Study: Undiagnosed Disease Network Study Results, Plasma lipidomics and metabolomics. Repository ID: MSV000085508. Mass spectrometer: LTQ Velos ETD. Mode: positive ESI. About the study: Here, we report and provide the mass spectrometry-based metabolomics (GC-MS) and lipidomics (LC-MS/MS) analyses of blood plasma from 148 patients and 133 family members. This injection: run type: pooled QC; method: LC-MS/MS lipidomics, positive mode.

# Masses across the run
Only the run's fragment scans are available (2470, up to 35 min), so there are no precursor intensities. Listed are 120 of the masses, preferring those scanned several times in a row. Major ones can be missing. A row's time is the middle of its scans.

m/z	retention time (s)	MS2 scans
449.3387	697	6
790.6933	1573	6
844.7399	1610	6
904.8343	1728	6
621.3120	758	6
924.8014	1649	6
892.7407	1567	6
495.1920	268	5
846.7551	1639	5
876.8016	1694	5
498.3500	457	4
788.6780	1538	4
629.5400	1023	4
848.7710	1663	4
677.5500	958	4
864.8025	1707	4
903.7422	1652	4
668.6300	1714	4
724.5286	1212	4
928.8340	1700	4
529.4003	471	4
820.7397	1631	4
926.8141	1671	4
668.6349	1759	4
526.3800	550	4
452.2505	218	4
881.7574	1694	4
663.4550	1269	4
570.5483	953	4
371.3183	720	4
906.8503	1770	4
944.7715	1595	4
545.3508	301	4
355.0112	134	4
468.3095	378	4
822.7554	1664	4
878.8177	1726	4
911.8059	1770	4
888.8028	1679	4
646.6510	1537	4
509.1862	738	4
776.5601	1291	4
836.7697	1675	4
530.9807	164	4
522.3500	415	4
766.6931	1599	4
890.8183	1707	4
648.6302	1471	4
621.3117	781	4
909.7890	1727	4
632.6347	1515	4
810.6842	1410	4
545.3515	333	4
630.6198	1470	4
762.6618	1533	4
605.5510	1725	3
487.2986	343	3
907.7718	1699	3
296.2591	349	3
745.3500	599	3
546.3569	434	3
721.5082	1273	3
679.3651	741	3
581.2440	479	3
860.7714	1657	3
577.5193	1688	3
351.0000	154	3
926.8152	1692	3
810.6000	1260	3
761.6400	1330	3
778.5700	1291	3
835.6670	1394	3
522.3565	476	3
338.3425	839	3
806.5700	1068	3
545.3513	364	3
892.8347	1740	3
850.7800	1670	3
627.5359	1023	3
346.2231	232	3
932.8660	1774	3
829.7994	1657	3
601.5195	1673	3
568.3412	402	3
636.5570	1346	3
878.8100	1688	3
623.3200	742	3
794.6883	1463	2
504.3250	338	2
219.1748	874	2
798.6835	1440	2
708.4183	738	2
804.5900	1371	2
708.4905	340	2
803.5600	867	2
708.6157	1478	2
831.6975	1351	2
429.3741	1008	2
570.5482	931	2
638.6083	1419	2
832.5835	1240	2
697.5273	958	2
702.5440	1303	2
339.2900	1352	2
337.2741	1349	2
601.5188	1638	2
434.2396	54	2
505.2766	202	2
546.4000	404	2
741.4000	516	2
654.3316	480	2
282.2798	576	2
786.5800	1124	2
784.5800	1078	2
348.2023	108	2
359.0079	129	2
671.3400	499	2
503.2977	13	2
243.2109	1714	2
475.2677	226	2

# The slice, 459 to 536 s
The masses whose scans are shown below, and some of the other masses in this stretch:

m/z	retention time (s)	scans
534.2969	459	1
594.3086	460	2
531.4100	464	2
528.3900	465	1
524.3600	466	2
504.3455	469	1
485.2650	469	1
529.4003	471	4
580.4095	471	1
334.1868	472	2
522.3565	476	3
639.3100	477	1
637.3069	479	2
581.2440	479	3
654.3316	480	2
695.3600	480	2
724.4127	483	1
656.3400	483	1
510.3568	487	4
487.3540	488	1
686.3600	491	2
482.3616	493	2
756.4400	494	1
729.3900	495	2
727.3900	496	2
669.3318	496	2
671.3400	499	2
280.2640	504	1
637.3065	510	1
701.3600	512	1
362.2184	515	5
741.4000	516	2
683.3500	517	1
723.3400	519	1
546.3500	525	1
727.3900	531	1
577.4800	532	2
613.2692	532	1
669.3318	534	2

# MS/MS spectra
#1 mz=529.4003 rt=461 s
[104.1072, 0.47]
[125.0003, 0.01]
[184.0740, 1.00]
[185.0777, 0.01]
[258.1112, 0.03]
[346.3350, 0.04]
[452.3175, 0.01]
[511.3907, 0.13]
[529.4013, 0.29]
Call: Candidate ion formulas, none certain: C25H58N2O7P+, score 0.13. Mass differences fit H2O to 511.3907. Small ions: 104.1072 C5H14NO+.

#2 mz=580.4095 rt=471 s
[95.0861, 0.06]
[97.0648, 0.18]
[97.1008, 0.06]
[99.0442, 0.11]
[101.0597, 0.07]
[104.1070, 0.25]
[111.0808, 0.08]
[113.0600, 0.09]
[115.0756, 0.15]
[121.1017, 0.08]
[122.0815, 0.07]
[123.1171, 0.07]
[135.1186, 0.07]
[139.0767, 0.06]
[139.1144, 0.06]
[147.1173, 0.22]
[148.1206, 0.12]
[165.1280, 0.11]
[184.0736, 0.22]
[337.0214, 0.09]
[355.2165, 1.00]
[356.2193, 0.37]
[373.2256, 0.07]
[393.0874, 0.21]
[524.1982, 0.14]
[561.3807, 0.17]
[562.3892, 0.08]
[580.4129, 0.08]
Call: Ion formula probably C28H59N3O7P+. A better scan would help confirm this. (p = 0.72)

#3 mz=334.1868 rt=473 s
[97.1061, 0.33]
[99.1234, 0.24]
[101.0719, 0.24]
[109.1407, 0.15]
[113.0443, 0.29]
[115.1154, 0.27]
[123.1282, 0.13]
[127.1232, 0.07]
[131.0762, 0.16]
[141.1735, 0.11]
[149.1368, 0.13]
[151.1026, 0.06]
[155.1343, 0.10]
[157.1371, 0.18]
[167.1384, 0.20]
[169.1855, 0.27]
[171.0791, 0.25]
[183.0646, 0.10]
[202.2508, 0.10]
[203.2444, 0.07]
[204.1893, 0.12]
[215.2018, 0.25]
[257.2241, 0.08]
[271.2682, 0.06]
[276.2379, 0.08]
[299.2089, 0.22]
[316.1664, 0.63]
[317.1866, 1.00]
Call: The ion is C15H28NO7+. A better scan would help confirm this.

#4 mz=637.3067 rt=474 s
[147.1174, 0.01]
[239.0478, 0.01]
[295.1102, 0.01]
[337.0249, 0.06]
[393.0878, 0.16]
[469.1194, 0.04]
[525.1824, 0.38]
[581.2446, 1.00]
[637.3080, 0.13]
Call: Ion formula probably C33H51O8P2+. Another ion of the same compound would help confirm this. (p = 0.71)

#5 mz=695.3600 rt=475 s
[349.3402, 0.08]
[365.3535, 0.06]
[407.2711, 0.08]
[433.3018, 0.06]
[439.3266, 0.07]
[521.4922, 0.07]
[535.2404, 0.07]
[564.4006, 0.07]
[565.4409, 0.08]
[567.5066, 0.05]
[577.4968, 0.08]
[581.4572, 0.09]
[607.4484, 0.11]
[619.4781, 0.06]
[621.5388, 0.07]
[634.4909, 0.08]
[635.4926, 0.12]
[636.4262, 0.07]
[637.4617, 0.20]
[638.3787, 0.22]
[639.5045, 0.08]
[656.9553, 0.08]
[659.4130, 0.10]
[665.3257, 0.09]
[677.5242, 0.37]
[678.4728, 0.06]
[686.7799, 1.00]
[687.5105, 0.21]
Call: Ion formula probably C35H57N2O8P2+. Another ion of the same compound would help confirm this. Some main peaks are unassigned, so the spectrum may be mixed.

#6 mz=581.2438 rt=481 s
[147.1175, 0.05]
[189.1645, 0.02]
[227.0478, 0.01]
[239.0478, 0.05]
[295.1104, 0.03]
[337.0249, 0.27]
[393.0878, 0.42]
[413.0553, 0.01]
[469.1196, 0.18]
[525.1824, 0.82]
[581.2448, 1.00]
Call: Candidate ion formulas, none certain: C29H43O8P2+, score 0.19. Mass differences fit C4H8 to 525.1824. Small ions: 147.1175 C11H15+.

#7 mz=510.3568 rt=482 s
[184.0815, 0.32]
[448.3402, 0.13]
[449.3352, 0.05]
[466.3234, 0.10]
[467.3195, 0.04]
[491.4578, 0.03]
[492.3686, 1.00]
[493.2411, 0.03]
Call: Ion formula probably C25H53NO7P+. A better scan would help confirm this. Some main peaks are unassigned, so the spectrum may be mixed.

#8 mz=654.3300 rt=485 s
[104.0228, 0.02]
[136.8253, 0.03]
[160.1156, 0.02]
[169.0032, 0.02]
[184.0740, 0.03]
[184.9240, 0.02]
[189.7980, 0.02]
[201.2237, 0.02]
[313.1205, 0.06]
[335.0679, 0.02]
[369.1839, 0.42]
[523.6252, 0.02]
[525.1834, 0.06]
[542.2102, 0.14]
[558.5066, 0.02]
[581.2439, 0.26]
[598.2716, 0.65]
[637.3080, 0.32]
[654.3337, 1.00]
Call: Ion formula probably C33H54NO8P2+. A better scan would help confirm this. (p = 0.73)

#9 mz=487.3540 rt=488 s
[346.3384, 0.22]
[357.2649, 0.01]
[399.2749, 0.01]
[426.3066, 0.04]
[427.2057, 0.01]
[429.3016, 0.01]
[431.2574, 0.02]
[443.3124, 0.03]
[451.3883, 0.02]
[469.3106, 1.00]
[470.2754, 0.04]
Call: Ion formula probably C29H47N2O4+. A better scan would help confirm this. Some main peaks are unassigned, so the spectrum may be mixed.

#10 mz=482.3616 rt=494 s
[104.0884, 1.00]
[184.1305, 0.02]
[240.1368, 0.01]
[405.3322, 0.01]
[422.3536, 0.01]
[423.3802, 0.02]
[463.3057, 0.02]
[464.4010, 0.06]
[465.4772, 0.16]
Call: The ion is C24H53NO6P+. A better scan would help confirm this. Some main peaks are unassigned, so the spectrum may be mixed.

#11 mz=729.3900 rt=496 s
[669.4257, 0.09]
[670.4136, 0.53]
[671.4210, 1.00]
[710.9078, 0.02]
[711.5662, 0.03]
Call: No annotation.

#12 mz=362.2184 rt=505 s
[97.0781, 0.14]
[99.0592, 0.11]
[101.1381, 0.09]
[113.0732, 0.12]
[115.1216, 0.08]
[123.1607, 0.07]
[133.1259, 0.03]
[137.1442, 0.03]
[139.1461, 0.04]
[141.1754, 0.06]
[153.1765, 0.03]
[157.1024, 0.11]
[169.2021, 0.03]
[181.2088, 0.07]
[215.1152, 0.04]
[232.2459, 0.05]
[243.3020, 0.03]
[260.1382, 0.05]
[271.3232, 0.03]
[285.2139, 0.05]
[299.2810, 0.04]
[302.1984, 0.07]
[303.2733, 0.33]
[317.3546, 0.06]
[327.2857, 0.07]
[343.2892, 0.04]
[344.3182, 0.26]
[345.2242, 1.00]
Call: Ion formula probably C17H32NO7+. A better scan would help confirm this.

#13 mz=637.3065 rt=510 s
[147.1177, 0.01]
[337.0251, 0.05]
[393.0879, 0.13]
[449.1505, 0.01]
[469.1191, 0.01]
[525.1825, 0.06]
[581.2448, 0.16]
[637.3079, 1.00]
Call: Tentatively CC(C)(C)c1ccc(OP2(=O)OCC3(CO2)COP(=O)(Oc2ccc(C(C)(C)C)cc2C(C)(C)C)OC3)c(C(C)(C)C)c1 (C33H50O8P2, [M+H]+). A better scan would help confirm this. (p = 0.60).
Structure candidates for C33H50O8P2 [M+H]+, most likely first:
0.60 CC(C)(C)c1ccc(OP2(=O)OCC3(CO2)COP(=O)(Oc2ccc(C(C)(C)C)cc2C(C)(C)C)OC3)c(C(C)(C)C)c1
0.40 other

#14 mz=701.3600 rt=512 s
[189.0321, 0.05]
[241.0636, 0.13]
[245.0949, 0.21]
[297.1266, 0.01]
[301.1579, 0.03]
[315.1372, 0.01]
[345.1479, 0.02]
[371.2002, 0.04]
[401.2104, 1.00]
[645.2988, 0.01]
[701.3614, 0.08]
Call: Ion formula probably C35H59O10P2+. (p = 0.75)

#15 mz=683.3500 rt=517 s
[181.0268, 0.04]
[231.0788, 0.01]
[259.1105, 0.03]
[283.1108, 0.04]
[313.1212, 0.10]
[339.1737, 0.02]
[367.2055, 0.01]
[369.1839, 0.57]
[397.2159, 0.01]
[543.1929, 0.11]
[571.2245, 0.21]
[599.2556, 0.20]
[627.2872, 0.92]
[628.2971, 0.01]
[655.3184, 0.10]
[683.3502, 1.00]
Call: Mass differences fit C2H4 to 655.3184, C4H8 to 627.2872.

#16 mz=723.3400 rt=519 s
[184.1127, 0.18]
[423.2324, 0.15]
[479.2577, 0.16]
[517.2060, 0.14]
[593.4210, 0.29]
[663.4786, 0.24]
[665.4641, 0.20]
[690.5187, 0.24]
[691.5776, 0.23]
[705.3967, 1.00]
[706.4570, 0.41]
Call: Ion formula probably C35H58NaO10P2+. Another ion of the same compound would help confirm this.

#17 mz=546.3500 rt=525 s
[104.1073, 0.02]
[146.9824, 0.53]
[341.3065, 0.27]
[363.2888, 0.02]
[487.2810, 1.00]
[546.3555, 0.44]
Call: Tentatively the lipid LPC 18:0 (C26H54NO7P, [M+Na]+). (p = 0.57)

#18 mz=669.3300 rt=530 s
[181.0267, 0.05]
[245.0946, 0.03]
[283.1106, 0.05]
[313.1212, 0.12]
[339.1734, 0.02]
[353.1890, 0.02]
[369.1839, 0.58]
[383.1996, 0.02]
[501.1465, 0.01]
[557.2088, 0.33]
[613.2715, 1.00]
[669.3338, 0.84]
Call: Candidate ion formulas, none certain: C41H46N2NaO5+, score 0.33.

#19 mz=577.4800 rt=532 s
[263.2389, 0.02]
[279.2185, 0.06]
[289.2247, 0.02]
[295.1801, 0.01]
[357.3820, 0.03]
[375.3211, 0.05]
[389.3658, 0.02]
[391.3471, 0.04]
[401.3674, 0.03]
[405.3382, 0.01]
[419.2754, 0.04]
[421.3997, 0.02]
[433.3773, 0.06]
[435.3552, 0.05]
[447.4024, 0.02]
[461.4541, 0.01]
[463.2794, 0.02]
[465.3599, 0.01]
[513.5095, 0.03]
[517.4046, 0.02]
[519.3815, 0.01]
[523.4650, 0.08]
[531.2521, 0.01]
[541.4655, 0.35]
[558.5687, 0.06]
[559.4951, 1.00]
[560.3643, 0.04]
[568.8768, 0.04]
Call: The ion is C36H65O5+. A better scan would help confirm this. Some main peaks are unassigned, so the spectrum may be mixed.

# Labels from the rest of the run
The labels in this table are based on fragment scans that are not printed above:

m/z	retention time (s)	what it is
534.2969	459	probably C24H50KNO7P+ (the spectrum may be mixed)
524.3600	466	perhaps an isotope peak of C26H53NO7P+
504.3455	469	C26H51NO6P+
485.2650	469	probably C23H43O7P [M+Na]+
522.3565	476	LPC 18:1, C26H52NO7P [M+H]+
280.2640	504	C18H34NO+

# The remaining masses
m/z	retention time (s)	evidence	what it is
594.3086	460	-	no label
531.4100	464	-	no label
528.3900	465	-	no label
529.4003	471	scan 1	no label
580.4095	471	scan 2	tentatively C28H59N3O7P+
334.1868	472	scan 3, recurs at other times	probably C15H28NO7+ (perhaps background, or a peak's tail)
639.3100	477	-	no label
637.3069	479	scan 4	tentatively C33H51O8P2+
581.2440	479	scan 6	no label
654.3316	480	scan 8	tentatively C33H54NO8P2+
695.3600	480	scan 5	tentatively C35H57N2O8P2+ (the spectrum may be mixed)
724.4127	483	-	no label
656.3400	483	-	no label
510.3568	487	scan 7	tentatively C25H53NO7P+ (the spectrum may be mixed)
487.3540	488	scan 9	tentatively C29H47N2O4+ (the spectrum may be mixed)
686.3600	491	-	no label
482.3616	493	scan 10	probably C24H53NO6P+ (the spectrum may be mixed)
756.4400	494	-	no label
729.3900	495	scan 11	no label
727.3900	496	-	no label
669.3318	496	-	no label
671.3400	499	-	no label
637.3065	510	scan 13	tentatively CC(C)(C)c1ccc(OP2(=O)OCC3(CO2)COP(=O)(Oc2ccc(C(C)(C)C)cc2C(C)(C)C)OC3)c(C(C)(C)C)c1, C33H50O8P2 [M+H]+, usually a lab contaminant
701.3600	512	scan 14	tentatively C35H59O10P2+
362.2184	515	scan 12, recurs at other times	tentatively C17H32NO7+ (perhaps background, or a peak's tail)
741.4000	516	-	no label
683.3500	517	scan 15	no label
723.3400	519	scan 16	tentatively C35H58NaO10P2+
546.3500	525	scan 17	tentatively LPC 18:0, C26H54NO7P [M+Na]+
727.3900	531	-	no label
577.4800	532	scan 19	probably C36H65O5+ (the spectrum may be mixed)
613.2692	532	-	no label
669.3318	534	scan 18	no label